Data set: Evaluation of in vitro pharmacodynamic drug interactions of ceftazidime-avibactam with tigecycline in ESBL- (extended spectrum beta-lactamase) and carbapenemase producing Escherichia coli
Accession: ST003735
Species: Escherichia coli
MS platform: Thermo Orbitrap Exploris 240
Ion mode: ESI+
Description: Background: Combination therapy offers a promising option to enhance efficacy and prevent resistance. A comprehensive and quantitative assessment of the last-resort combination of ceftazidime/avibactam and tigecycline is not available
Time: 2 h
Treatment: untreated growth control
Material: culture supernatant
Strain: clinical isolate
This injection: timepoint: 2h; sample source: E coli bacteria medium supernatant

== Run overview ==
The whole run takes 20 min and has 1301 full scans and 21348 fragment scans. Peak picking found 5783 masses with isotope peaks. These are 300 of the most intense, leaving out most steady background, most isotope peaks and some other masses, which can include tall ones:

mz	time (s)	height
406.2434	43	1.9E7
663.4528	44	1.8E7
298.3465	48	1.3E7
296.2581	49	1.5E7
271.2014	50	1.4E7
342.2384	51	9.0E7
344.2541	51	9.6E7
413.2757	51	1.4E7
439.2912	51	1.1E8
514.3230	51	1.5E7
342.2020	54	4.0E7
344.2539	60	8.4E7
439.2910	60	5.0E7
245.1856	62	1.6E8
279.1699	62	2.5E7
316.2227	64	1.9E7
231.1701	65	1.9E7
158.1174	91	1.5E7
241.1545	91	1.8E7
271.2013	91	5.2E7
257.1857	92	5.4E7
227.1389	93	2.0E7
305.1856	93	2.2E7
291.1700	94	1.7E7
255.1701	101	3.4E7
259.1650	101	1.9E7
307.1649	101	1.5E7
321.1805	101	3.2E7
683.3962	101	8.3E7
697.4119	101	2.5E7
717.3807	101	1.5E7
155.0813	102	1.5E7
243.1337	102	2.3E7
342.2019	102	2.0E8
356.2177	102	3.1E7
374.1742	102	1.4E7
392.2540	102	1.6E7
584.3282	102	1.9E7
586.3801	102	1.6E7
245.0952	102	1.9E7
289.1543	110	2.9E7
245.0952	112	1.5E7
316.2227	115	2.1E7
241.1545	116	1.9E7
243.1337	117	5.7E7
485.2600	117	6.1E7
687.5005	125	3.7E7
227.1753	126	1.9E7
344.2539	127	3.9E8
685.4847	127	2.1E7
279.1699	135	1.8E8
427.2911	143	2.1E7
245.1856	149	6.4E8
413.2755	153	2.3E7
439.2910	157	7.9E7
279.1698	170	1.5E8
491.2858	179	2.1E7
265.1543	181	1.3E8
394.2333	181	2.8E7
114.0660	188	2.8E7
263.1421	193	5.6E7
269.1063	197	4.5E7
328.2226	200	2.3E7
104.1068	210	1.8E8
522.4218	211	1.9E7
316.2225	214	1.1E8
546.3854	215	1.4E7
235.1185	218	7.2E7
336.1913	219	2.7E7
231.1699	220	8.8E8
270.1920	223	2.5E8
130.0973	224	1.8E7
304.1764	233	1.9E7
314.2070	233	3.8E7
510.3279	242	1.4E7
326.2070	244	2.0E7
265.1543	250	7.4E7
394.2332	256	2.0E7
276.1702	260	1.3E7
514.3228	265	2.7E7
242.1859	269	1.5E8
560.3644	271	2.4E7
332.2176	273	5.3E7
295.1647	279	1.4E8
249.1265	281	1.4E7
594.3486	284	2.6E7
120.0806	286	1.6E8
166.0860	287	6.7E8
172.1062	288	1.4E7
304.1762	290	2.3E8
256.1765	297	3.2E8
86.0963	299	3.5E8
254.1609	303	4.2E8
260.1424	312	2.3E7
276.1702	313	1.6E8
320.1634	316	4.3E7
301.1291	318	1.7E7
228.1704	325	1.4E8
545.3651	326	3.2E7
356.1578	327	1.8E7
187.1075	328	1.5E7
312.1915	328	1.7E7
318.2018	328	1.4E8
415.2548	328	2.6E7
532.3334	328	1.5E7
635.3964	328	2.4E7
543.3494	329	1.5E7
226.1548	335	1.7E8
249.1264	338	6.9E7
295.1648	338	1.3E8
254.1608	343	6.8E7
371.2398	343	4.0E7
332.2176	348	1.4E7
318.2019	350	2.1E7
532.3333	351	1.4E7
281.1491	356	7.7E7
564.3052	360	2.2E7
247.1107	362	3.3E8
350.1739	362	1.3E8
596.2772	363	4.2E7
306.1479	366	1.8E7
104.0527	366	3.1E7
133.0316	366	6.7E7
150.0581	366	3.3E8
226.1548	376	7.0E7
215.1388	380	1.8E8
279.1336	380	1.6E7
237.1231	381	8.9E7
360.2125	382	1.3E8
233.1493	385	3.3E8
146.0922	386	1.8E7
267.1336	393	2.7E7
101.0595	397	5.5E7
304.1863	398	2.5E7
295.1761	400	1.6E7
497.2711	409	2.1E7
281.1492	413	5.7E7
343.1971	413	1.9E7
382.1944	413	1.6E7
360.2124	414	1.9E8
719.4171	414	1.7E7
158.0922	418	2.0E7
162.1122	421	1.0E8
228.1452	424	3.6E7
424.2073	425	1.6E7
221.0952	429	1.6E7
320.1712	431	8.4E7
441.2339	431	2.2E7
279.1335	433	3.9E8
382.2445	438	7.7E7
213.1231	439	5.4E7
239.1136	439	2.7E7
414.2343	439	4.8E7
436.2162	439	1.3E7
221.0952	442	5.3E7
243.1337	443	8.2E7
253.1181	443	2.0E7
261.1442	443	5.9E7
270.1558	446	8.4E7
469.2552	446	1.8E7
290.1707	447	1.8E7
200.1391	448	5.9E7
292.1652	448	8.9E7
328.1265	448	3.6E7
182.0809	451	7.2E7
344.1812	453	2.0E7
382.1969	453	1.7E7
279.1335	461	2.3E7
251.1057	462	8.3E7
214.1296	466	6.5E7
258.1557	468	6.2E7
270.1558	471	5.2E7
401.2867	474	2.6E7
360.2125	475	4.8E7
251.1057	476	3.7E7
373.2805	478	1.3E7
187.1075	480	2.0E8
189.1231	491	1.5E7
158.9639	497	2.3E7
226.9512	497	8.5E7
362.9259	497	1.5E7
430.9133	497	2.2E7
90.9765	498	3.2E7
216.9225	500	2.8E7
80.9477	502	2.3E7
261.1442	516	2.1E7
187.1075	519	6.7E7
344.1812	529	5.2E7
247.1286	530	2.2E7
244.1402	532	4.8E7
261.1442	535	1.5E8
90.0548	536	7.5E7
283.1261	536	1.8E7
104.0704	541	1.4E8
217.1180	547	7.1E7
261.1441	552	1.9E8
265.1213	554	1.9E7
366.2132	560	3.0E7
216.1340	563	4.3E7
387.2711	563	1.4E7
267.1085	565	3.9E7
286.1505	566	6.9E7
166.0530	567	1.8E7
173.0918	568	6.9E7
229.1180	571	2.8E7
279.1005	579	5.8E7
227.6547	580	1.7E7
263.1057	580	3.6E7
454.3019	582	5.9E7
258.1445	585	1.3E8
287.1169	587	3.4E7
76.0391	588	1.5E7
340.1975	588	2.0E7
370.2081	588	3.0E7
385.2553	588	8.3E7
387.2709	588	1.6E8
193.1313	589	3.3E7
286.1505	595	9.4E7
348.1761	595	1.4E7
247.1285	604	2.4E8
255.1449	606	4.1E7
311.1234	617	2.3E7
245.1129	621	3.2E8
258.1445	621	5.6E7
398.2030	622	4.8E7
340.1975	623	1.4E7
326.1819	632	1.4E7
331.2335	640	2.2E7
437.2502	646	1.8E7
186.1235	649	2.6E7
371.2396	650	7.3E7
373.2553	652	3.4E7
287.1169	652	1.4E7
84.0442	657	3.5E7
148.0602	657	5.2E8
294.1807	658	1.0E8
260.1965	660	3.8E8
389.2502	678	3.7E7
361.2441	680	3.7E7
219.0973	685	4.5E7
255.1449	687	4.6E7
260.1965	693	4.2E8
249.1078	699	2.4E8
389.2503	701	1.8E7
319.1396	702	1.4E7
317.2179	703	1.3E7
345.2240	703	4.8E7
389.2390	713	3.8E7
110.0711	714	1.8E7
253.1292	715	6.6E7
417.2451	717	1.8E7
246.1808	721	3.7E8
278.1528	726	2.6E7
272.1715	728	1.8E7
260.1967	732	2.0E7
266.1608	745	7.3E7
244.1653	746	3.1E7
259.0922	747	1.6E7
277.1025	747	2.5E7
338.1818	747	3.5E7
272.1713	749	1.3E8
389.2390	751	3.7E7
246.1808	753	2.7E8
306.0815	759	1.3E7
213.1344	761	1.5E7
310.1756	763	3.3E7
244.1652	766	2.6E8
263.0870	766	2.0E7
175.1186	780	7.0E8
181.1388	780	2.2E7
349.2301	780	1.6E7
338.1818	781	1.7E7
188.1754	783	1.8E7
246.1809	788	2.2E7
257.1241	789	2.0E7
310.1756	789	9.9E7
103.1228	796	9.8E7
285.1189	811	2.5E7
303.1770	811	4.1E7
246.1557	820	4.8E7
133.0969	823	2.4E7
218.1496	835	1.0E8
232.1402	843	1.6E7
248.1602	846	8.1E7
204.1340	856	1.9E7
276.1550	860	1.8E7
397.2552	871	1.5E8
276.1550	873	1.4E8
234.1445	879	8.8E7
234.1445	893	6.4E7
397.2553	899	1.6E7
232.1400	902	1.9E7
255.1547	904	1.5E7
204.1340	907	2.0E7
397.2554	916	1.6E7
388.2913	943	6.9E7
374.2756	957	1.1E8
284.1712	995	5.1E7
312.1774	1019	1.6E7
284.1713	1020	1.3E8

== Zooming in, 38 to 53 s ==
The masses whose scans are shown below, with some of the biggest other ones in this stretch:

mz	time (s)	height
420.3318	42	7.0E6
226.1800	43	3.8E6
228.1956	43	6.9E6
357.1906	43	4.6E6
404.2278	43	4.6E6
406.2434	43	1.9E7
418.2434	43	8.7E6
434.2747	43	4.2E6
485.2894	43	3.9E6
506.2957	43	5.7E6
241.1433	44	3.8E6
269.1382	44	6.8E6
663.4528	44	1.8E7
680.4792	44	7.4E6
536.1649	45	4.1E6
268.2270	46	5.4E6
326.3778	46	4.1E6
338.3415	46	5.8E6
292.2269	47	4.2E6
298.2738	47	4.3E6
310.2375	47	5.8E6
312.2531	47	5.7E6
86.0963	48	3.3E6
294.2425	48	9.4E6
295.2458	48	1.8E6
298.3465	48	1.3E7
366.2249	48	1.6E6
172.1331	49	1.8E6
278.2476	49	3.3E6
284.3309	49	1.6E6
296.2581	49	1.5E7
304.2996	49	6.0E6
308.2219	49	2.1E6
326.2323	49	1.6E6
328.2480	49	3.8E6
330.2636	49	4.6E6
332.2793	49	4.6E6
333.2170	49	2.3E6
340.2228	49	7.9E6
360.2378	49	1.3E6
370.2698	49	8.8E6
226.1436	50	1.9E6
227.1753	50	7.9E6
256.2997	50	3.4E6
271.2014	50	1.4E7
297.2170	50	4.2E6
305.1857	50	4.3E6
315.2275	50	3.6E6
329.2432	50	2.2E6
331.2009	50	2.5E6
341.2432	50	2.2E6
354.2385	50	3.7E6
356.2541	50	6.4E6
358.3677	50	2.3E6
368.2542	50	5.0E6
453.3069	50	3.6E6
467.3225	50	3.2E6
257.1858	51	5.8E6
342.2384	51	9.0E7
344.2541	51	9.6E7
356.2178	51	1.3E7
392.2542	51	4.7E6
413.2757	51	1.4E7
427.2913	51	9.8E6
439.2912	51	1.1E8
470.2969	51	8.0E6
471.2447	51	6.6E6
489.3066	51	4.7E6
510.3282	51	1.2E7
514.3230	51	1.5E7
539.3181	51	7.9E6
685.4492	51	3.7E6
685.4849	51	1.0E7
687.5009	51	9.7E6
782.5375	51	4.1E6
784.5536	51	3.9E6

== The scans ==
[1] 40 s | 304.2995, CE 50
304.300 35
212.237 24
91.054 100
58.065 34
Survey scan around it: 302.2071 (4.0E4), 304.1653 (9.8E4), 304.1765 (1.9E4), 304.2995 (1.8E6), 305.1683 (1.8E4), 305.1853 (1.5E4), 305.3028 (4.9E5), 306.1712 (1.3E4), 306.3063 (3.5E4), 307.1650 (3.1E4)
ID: [M]+ of C21H38N: Benzododecinium, CCCCCCCCCCCC[N+](C)(C)Cc1ccccc1, or an isomer much like it. Confidence 0.97.
Assigned peaks: 58.065 C3H8N+ | 91.054 C7H7+ | 212.237 C14H30N+ (C7H8 lost) | 304.300 C21H38N+ precursor

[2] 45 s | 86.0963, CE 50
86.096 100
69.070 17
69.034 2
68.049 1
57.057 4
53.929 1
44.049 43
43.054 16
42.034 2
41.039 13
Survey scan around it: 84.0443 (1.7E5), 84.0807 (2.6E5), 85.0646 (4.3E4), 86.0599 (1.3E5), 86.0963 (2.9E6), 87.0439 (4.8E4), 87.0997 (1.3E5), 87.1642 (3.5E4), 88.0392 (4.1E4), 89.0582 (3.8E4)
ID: Composition C5H12N+; not identified further. Confidence 1.00.
Assigned peaks: 41.039 C3H5+ (C2H7N lost) | 42.034 C2H4N+ (C3H8 lost) | 43.054 C3H7+ (C2H5N lost) | 44.049 C2H6N+ (C3H6 lost) | 69.070 C5H9+ (NH3 lost) | 86.096 C5H12N+ precursor

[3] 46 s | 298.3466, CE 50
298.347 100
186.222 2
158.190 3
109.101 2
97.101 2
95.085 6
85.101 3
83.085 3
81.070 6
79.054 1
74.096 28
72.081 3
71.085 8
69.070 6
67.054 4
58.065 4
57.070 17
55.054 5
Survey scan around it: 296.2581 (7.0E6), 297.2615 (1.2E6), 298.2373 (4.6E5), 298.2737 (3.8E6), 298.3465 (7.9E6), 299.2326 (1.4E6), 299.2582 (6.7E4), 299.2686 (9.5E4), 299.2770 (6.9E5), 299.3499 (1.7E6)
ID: Composition C20H44N+; not identified further. Confidence 1.00.
Assigned peaks: 55.054 C4H7+ | 57.070 C4H9+ | 58.065 C3H8N+ | 69.070 C5H9+ | 71.085 C5H11+ | 72.081 C4H10N+ | 74.096 C4H12N+ | 83.085 C6H11+ | 85.101 C6H13+ | 97.101 C7H13+ | 158.190 C10H24N+ (C10H20 lost) | 186.222 C12H28N+ (C8H16 lost) | 298.347 C20H44N+ precursor
Chance of each structure for C20H44N [M]+: Ethyl-hexadecyl-dimethylammonium, CCCCCCCCCCCCCCCC[N+](C)(C)CC (0.15) | not listed (0.85)

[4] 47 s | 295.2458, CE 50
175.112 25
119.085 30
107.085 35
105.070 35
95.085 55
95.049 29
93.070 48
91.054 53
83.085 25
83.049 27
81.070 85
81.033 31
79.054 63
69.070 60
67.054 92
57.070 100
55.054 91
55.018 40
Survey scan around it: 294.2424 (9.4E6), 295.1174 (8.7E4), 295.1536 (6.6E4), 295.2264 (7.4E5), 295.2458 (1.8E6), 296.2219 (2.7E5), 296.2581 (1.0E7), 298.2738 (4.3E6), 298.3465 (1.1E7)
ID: Best ion formula, uncertain: C18H32NO2+. What was isolated is the M+1 isotope of that ion. Confidence 0.83.

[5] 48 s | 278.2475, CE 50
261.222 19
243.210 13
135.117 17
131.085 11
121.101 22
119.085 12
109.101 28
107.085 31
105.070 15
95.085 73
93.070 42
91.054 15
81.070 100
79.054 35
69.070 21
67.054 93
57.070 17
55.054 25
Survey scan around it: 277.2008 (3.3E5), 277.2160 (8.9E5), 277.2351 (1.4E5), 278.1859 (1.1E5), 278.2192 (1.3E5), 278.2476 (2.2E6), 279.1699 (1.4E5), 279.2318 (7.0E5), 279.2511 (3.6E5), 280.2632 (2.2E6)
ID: Composition C18H32NO+; not identified further. Confidence 0.98.
Assigned peaks: 55.054 C4H7+ | 57.070 C4H9+ | 67.054 C5H7+ | 69.070 C5H9+ | 79.054 C6H7+ (C12H25NO lost) | 81.070 C6H9+ (C12H23NO lost) | 91.054 C7H7+ (C11H25NO lost) | 93.070 C7H9+ (C11H23NO lost) | 95.085 C7H11+ (C11H21NO lost) | 105.070 C8H9+ (C10H23NO lost) | 107.085 C8H11+ (C10H21NO lost) | 109.101 C8H13+ (C10H19NO lost) | 119.085 C9H11+ (C9H21NO lost) | 121.101 C9H13+ (C9H19NO lost) | 131.085 C10H11+ | 135.117 C10H15+ (C8H17NO lost) | 243.210 C18H27+ (H2O + NH3 lost) | 261.222 C18H29O+ (NH3 lost)

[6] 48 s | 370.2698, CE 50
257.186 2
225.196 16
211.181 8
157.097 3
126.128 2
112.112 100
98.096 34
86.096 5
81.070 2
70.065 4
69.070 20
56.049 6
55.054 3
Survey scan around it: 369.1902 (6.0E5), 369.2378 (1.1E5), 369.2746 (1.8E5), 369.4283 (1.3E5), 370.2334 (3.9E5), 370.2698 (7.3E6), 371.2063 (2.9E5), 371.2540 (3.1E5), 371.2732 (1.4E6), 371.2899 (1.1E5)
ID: Ion C19H36N3O4+, likely [M+H]+ of C19H35N3O4; structure open. Confidence 0.89.
Assigned peaks: 56.049 C3H6N+ | 69.070 C5H9+ | 70.065 C4H8N+ | 86.096 C5H12N+ | 98.096 C6H12N+ | 112.112 C7H14N+ | 211.181 C12H23N2O+ (C7H13NO3 lost) | 225.196 C13H25N2O+ (C6H11NO3 lost)

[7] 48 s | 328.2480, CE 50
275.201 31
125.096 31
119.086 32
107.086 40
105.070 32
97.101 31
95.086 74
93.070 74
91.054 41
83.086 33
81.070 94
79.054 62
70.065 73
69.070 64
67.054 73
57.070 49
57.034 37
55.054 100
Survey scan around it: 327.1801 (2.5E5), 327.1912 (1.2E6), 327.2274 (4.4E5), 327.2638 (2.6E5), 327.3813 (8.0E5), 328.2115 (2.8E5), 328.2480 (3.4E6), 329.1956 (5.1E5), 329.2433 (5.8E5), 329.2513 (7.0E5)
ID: Composition C18H34NO4+; not identified further. Confidence 1.00.
Assigned peaks: 55.054 C4H7+ | 57.034 C3H5O+ | 57.070 C4H9+ | 67.054 C5H7+ | 69.070 C5H9+ | 70.065 C4H8N+ | 79.054 C6H7+ | 81.070 C6H9+ | 83.086 C6H11+ | 91.054 C7H7+ | 93.070 C7H9+ | 95.086 C7H11+ | 97.101 C7H13+ | 105.070 C8H9+ | 107.086 C8H11+ | 119.086 C9H11+ | 125.096 C8H13O+ | 275.201 C18H27O2+ (2 H2O + NH3 lost)
Chance of each structure for C18H33NO4 [M+H]+: 10-nitrooleic acid, CCCCCCCCC(=CCCCCCCCC(=O)O)[N+](=O)[O-] (0.27) | 9-nitrooctadecenoic acid, CCCCCCCCC=C(CCCCCCCC(=O)O)[N+](=O)[O-] (0.07) | not listed (0.66)

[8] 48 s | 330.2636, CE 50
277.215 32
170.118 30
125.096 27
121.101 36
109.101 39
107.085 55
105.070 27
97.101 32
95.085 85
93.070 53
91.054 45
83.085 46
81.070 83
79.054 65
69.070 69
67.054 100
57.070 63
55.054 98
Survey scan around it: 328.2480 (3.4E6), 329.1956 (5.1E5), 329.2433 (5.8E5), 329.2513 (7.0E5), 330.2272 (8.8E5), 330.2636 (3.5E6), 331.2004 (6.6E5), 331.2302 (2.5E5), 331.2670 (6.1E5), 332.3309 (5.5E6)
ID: Composition C18H36NO4+; not identified further. Confidence 1.00.
Assigned peaks: 55.054 C4H7+ | 57.070 C4H9+ | 67.054 C5H7+ | 69.070 C5H9+ | 79.054 C6H7+ | 81.070 C6H9+ | 83.085 C6H11+ | 91.054 C7H7+ | 93.070 C7H9+ | 95.085 C7H11+ | 97.101 C7H13+ | 105.070 C8H9+ | 107.085 C8H11+ | 109.101 C8H13+ | 121.101 C9H13+ | 125.096 C8H13O+ | 170.118 C9H16NO2+ (C9H20O2 lost) | 277.215 C18H29O2+ (2 H2O + NH3 lost)

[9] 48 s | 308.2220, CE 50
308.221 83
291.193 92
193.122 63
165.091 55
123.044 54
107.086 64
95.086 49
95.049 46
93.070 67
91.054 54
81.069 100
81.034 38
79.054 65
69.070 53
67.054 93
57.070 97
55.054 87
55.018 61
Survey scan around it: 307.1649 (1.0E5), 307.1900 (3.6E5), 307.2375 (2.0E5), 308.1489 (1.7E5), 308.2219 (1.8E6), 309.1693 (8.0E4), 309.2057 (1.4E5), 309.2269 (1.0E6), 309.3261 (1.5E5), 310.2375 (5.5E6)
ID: Small ions: 123.044 C7H7O2+, 107.086 C8H11+, 95.086 C7H11+, 95.049 C6H7O+, 93.070 C7H9+, 91.054 C7H7+, 81.069 C6H9+, 81.034 C5H5O+, 79.054 C6H7+, 69.070 C5H9+, 67.054 C5H7+, 57.070 C4H9+, 55.054 C4H7+, 55.018 C3H3O+. Commonly read as 91.054 (benzyl or tropylium), though other structures fit. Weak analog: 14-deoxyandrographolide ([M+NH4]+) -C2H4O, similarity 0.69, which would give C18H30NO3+.

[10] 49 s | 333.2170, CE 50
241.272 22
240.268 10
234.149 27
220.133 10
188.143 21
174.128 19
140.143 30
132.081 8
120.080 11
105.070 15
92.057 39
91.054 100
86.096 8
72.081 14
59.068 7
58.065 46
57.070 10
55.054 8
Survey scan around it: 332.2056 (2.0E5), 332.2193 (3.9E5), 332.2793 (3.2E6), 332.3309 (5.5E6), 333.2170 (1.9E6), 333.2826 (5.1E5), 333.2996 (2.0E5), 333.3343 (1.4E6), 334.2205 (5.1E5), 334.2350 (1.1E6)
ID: Best ion formula, uncertain: C19H29N2O3+. Confidence 0.76. The spectrum may be mixed.
Assigned peaks: 55.054 C4H7+ | 57.070 C4H9+ | 58.065 C3H8N+ | 72.081 C4H10N+ | 86.096 C5H12N+ | 91.054 C7H7+ | 105.070 C8H9+ | 120.080 C8H10N+ | 132.081 C9H10N+ | 140.143 C9H18N+ (C10H11NO3 lost) | 174.128 C12H16N+ (C7H13NO3 lost) | 188.143 C13H18N+ (C6H11NO3 lost) | 220.133 C13H18NO2+ (C6H11NO lost) | 234.149 C14H20NO2+ (C5H9NO lost)

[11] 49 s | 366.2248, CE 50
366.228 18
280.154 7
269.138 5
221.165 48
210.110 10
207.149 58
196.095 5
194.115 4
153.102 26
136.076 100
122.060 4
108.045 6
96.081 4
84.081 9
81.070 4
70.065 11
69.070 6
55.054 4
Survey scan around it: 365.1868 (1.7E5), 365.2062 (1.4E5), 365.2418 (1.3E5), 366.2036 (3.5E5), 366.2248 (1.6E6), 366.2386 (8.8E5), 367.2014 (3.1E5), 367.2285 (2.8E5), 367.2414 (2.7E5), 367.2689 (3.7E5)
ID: Composition C18H33NNaO5+; not identified further. This ion alone may not settle the call. Some main peaks are unassigned, so the spectrum may be mixed.

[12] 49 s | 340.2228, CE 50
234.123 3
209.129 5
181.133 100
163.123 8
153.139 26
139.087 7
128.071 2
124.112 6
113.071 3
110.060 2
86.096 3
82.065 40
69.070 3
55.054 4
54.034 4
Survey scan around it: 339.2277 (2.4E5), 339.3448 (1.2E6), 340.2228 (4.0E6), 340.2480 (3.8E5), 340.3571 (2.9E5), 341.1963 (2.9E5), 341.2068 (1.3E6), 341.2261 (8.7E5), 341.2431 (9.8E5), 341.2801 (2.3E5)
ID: Best ion formula, uncertain: C17H30N3O4+. Confidence 0.73.
Assigned peaks: 55.054 C4H7+ | 82.065 C5H8N+ | 124.112 C8H14N+ | 139.087 C7H11N2O+ | 153.139 C9H17N2+ (C8H13NO4 lost) | 163.123 C10H15N2+ (C7H15NO4 lost) | 181.133 C10H17N2O+ (C7H13NO3 lost) | 209.129 C11H17N2O2+ (C6H13NO2 lost)

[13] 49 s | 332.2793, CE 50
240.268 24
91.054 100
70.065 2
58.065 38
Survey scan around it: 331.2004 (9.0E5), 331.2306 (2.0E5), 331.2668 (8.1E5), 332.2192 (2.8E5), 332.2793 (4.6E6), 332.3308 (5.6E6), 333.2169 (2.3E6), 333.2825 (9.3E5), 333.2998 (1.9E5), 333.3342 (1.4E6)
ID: Composition C18H38NO4+; not identified further. Confidence 0.99.
Assigned peaks: 91.054 C7H7+ | 240.268 C16H34N+ (C2H4O4 lost)

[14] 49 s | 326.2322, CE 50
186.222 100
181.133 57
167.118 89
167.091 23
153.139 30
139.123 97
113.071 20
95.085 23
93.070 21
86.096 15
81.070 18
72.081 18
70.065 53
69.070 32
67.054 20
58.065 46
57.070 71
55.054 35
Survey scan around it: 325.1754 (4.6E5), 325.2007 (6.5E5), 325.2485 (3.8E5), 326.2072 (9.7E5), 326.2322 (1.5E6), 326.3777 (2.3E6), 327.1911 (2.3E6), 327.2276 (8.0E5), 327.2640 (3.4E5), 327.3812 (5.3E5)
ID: Composition C18H32NO4+; not identified further. This ion alone may not settle the call. Confidence 0.98.
Assigned peaks: 55.054 C4H7+ | 57.070 C4H9+ | 58.065 C3H8N+ | 67.054 C5H7+ | 69.070 C5H9+ | 70.065 C4H8N+ | 72.081 C4H10N+ | 81.070 C6H9+ | 86.096 C5H12N+ | 93.070 C7H9+ | 95.085 C7H11+ | 186.222 C12H28N+ (C6H4O4 lost)

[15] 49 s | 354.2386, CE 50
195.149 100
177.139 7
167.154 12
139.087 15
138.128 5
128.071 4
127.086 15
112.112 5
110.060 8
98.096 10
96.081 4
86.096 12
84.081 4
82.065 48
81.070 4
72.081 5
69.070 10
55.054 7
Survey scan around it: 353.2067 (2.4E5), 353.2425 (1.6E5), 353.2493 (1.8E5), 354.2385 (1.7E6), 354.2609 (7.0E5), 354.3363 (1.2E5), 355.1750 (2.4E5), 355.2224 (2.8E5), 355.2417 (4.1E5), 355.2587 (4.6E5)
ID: Ion C18H32N3O4+, likely [M+H]+ of C18H31N3O4; structure open. Confidence 0.84. Likely class: Carboxylic acids and derivatives.
Assigned peaks: 55.054 C4H7+ | 69.070 C5H9+ | 72.081 C4H10N+ | 82.065 C5H8N+ | 86.096 C5H12N+ | 98.096 C6H12N+ | 110.060 C6H8NO+ | 112.112 C7H14N+ | 127.086 C6H11N2O+ | 138.128 C9H16N+ | 139.087 C7H11N2O+ | 167.154 C10H19N2+ (C8H13NO4 lost) | 177.139 C11H17N2+ (C7H15NO4 lost) | 195.149 C11H19N2O+ (C7H13NO3 lost)

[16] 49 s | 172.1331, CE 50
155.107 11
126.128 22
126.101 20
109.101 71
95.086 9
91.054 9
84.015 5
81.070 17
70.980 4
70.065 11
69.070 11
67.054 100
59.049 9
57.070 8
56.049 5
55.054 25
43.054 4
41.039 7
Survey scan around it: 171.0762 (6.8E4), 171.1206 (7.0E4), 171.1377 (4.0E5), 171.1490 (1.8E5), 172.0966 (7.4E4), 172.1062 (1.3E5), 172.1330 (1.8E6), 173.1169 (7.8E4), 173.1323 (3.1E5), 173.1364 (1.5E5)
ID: Composition C9H18NO2+; not identified further. Confidence 1.00.
Assigned peaks: 41.039 C3H5+ (C6H13NO2 lost) | 43.054 C3H7+ (C6H11NO2 lost) | 55.054 C4H7+ (C5H11NO2 lost) | 57.070 C4H9+ (C5H9NO2 lost) | 59.049 C3H7O+ (C6H11NO lost) | 67.054 C5H7+ (C4H11NO2 lost) | 69.070 C5H9+ (C4H9NO2 lost) | 81.070 C6H9+ (C3H9NO2 lost) | 91.054 C7H7+ | 95.086 C7H11+ (C2H7NO2 lost) | 109.101 C8H13+ (CH5NO2 lost) | 155.107 C9H15O2+ (NH3 lost)

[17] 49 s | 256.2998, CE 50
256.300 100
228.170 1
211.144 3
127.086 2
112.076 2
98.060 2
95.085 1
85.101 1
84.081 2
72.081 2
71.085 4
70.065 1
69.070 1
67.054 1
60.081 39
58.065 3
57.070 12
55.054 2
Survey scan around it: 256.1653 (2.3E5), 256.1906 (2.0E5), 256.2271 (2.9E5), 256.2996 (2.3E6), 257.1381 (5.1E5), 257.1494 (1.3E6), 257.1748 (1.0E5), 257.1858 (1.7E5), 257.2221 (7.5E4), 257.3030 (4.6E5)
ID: [M]+ of C17H38N: Trimethyltetradecylammonium, CCCCCCCCCCCCCC[N+](C)(C)C, or an isomer much like it. Confidence 0.91.
Assigned peaks: 55.054 C4H7+ | 57.070 C4H9+ (C13H29N lost) | 58.065 C3H8N+ (C14H30 lost) | 60.081 C3H10N+ (C14H28 lost) | 71.085 C5H11+ (C12H27N lost) | 72.081 C4H10N+ (C13H28 lost) | 256.300 C17H38N+ precursor

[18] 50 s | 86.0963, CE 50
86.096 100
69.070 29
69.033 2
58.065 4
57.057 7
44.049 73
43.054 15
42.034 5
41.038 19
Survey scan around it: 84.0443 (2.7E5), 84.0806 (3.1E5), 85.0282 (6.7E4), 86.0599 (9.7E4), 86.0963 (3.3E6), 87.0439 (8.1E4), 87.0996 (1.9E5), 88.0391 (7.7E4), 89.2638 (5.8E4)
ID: Composition C5H12N+; not identified further. Confidence 1.00.
Assigned peaks: 41.038 C3H5+ (C2H7N lost) | 42.034 C2H4N+ (C3H8 lost) | 43.054 C3H7+ (C2H5N lost) | 44.049 C2H6N+ (C3H6 lost) | 58.065 C3H8N+ (C2H4 lost) | 69.070 C5H9+ (NH3 lost) | 86.096 C5H12N+ precursor

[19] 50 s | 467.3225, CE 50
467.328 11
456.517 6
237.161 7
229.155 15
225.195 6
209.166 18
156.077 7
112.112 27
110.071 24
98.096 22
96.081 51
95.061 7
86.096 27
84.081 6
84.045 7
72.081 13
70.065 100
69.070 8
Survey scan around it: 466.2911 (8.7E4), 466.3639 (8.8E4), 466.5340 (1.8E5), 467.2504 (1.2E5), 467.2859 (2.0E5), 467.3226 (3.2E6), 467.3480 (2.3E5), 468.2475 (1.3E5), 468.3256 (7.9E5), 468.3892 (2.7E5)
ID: Ranked ion formulas (unconfirmed): C24H43N4O5+ 0.67. If right, neutral C24H42N4O5, [M+H]+. Under C24H43N4O5+: assigned ions: 229.155 C11H21N2O3+, 225.195 C13H25N2O+, 156.077 C6H10N3O2+, 112.112 C7H14N+, 110.071 C5H8N3+, 98.096 C6H12N+, 96.081 C6H10N+, 95.061 C5H7N2+, 86.096 C5H12N+, 84.081 C5H10N+, 84.045 C4H6NO+, 72.081 C4H10N+, 70.065 C4H8N+, 69.070 C5H9+.

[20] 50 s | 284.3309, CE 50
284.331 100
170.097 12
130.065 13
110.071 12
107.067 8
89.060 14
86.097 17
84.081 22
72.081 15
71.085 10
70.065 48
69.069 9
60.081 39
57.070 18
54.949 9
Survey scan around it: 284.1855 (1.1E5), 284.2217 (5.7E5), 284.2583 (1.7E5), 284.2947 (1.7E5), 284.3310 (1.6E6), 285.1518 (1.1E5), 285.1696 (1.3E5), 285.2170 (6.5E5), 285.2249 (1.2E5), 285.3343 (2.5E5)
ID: Composition C19H42N+; not identified further.

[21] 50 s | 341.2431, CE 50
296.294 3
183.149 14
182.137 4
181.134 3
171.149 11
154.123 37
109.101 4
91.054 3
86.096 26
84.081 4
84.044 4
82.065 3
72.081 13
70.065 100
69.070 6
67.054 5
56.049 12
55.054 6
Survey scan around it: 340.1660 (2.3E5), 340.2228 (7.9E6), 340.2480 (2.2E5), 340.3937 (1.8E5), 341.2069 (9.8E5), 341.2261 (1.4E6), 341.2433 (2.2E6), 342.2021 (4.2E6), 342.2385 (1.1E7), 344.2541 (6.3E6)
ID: Best ion formula, uncertain: C18H33N2O4+. Confidence 0.57. The spectrum may be mixed.
Assigned peaks: 55.054 C4H7+ | 56.049 C3H6N+ | 67.054 C5H7+ | 69.070 C5H9+ | 70.065 C4H8N+ | 72.081 C4H10N+ | 84.044 C4H6NO+ | 86.096 C5H12N+ | 154.123 C9H16NO+ (C9H17NO3 lost) | 171.149 C9H19N2O+ (C9H14O3 lost) | 183.149 C10H19N2O+ (C8H14O3 lost)

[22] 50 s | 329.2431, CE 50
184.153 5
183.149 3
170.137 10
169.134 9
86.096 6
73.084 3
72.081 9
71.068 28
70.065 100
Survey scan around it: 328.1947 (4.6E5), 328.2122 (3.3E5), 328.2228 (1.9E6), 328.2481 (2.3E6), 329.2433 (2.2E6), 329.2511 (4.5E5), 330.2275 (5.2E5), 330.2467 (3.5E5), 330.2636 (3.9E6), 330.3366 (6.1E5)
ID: Best ion formula, uncertain: C17H33N2O4+. Confidence 0.51.
Assigned peaks: 70.065 C4H8N+ | 72.081 C4H10N+ | 86.096 C5H12N+ | 169.134 C9H17N2O+ (C8H16O3 lost)

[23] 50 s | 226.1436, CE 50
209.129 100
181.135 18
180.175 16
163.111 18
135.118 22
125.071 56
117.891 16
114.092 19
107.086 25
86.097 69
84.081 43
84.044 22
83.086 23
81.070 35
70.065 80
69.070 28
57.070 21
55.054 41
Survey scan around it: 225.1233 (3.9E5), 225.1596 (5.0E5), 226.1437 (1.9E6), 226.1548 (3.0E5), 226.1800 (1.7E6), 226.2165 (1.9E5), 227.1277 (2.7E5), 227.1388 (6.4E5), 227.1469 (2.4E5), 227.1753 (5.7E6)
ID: Best ion formula, uncertain: C12H20NO3+. This ion alone may not settle the call. Confidence 0.89. The spectrum may be mixed.
Assigned peaks: 55.054 C4H7+ (C8H13NO3 lost) | 57.070 C4H9+ (C8H11NO3 lost) | 69.070 C5H9+ (C7H11NO3 lost) | 81.070 C6H9+ (C6H11NO3 lost) | 83.086 C6H11+ (C6H9NO3 lost) | 107.086 C8H11+ (C4H9NO3 lost) | 163.111 C11H15O+ (CH5NO2 lost)

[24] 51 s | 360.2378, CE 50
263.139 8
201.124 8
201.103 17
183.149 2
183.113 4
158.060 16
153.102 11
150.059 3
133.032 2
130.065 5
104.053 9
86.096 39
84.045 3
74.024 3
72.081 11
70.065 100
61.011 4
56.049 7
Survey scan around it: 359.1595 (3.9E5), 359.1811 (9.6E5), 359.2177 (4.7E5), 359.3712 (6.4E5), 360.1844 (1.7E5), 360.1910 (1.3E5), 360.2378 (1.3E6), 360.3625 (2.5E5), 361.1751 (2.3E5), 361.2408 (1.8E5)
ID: Best ion formula, uncertain: C18H34NO6+. This spectrum alone may not be enough to confirm it. Confidence 0.82.
Assigned peaks: 158.060 C10H8NO+

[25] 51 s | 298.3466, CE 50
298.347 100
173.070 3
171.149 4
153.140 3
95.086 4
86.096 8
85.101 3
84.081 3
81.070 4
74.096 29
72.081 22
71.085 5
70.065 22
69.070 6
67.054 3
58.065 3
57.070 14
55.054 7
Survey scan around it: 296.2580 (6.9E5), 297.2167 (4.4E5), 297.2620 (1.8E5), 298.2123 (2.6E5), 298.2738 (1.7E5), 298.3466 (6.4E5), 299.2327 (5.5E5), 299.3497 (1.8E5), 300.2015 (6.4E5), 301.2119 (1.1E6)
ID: Composition C20H44N+; not identified further. Confidence 0.99.
Assigned peaks: 55.054 C4H7+ | 57.070 C4H9+ | 69.070 C5H9+ | 71.085 C5H11+ | 85.101 C6H13+ | 298.347 C20H44N+ precursor

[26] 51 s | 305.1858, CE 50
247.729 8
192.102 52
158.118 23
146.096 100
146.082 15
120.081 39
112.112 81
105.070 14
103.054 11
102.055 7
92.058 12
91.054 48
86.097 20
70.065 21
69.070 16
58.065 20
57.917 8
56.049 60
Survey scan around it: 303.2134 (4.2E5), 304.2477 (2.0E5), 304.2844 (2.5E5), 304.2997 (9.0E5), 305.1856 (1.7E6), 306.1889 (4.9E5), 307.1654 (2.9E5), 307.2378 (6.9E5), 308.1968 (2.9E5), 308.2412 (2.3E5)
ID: Best ion formula, uncertain: C17H25N2O3+. Confidence 0.78.
Assigned peaks: 56.049 C3H6N+ | 58.065 C3H8N+ | 69.070 C5H9+ | 70.065 C4H8N+ | 86.097 C5H12N+ | 91.054 C7H7+ | 102.055 C4H8NO2+ | 103.054 C8H7+ | 105.070 C8H9+ | 112.112 C7H14N+ (C10H11NO3 lost) | 120.081 C8H10N+ (C9H15NO3 lost) | 146.082 C6H12NO3+ (C11H13N lost) | 146.096 C10H12N+ (C7H13NO3 lost) | 158.118 C8H16NO2+ (C9H9NO lost) | 192.102 C11H14NO2+ (C6H11NO lost)
Chance of each structure: Ethylaminobenzylmethylcarbonyl group, CCCCC(C(=O)O)N1CCNC(Cc2ccccc2)C1=O as [M+H]+ (0.22) | CC(C)CC(NCCNC(Cc1ccccc1)C(=O)O)C(=O)O as [M+H-H2O]+ (in silico) (0.04) | not listed (0.74)

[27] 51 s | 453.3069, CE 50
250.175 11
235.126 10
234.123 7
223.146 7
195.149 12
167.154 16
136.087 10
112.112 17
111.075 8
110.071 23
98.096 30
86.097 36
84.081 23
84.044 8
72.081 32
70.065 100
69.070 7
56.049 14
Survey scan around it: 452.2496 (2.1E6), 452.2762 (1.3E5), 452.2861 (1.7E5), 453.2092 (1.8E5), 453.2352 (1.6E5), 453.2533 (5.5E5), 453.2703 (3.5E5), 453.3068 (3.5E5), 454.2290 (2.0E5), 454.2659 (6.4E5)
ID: Small ions: 167.154 C10H19N2+, 112.112 C7H14N+, 110.071 C5H8N3+, 98.096 C6H12N+, 86.097 C5H12N+, 84.081 C5H10N+, 84.044 C4H6NO+, 72.081 C4H10N+, 70.065 C4H8N+, 69.070 C5H9+, 56.049 C3H6N+. Commonly read as 110.071 (histidine immonium), 86.097 (leucine or isoleucine immonium), 84.081 (lysine or pipecolate immonium), though other structures fit. Ranked ion formulas (unconfirmed): C23H41N4O5+ 0.20. The spectrum may be mixed.

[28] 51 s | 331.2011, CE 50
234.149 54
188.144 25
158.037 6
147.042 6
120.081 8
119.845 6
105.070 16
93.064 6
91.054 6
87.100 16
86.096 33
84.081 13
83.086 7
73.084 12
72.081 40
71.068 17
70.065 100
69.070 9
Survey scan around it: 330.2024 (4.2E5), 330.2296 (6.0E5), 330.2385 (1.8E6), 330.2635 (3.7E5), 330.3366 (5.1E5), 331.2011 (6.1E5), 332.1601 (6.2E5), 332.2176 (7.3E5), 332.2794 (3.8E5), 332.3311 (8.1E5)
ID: Composition C19H27N2O3+; not identified further. Confidence 0.92. Likely class: Carboxylic acids and derivatives. This scan alone may not settle the call.
Assigned peaks: 69.070 C5H9+ | 70.065 C4H8N+ | 72.081 C4H10N+ | 83.086 C6H11+ | 84.081 C5H10N+ | 86.096 C5H12N+ | 91.054 C7H7+ | 105.070 C8H9+ | 120.081 C8H10N+ | 188.144 C13H18N+ (C6H9NO3 lost) | 234.149 C14H20NO2+ (C5H7NO lost)

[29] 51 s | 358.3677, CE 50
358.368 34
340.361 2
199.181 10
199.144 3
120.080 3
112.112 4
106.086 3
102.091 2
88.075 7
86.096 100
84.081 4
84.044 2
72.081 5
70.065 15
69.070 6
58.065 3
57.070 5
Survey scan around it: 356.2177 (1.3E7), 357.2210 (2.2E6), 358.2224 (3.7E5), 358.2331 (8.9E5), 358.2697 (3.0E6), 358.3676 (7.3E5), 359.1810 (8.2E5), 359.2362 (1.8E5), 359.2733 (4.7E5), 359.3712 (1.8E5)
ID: Composition C22H48NO2+; not identified further. This scan alone may not settle the call. Confidence 0.98. The spectrum may be mixed.
Assigned peaks: 57.070 C4H9+ | 69.070 C5H9+ | 70.065 C4H8N+ | 72.081 C4H10N+ | 84.081 C5H10N+ | 86.096 C5H12N+ | 88.075 C4H10NO+ | 112.112 C7H14N+ | 358.368 C22H48NO2+ precursor

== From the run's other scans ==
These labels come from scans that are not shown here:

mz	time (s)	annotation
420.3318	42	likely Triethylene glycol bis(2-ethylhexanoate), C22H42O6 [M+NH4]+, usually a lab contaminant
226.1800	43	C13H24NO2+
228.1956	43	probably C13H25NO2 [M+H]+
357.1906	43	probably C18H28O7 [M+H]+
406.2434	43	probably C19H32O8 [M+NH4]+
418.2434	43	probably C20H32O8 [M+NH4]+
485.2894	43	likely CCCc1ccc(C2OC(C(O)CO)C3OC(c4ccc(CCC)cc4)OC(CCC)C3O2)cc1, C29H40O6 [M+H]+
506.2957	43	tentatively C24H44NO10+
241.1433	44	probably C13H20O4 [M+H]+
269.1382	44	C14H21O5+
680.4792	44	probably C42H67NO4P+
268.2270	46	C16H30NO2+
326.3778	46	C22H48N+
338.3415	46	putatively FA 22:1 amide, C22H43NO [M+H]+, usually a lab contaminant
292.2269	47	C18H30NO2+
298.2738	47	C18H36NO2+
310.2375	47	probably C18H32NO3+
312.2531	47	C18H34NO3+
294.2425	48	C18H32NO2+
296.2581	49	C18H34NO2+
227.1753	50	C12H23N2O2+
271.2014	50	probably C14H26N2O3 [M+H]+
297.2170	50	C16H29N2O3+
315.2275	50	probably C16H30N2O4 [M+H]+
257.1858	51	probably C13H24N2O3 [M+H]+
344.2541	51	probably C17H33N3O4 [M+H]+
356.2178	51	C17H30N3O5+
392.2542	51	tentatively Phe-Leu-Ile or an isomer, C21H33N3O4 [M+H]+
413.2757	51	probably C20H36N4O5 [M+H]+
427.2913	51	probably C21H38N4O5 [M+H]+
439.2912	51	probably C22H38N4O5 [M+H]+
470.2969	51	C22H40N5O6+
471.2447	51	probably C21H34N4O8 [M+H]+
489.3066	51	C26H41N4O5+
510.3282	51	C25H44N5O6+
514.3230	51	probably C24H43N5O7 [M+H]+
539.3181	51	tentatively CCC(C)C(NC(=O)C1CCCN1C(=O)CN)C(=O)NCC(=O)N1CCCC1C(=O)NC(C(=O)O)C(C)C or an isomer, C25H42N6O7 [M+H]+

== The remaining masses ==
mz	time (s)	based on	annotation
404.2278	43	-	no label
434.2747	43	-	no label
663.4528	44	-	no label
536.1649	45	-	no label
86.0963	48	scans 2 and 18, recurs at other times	C5H12N+ (perhaps background, or a peak's tail)
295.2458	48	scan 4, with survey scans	probably an isotope peak of 294.2425
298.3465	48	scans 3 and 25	C20H44N+
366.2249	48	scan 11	probably C18H33NNaO5+ (the spectrum may be mixed)
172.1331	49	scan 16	C9H18NO2+
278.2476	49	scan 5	C18H32NO+
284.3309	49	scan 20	probably C19H42N+
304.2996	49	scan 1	Benzododecinium or an isomer, C21H38N [M]+, usually a lab contaminant
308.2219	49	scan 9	no label
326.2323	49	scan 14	probably C18H32NO4+
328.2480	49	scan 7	C18H34NO4+
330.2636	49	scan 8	C18H36NO4+
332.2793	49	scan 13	C18H38NO4+
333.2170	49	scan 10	tentatively C19H29N2O3+ (the spectrum may be mixed)
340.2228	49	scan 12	tentatively C17H30N3O4+
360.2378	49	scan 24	tentatively C18H34NO6+
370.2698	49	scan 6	probably C19H35N3O4 [M+H]+
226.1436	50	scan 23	tentatively C12H20NO3+ (the spectrum may be mixed)
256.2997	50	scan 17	Trimethyltetradecylammonium or an isomer, C17H38N [M]+, usually a lab contaminant
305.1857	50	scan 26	tentatively C17H25N2O3+
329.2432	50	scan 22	tentatively C17H33N2O4+
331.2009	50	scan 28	probably C19H27N2O3+
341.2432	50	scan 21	tentatively C18H33N2O4+ (the spectrum may be mixed)
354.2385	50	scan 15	probably C18H31N3O4 [M+H]+
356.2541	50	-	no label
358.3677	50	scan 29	probably C22H48NO2+ (the spectrum may be mixed)
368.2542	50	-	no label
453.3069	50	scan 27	no label
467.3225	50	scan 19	no label
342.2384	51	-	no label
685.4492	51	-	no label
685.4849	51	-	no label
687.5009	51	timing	probably [2M+H]+ of the molecule that gives 344.2541 (C17H33N3O4)
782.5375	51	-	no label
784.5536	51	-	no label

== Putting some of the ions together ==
- At 51 s, 2 masses probably come from one molecule, C17H33N3O4: 344.2541 [M+H]+ and 687.5009 [2M+H]+.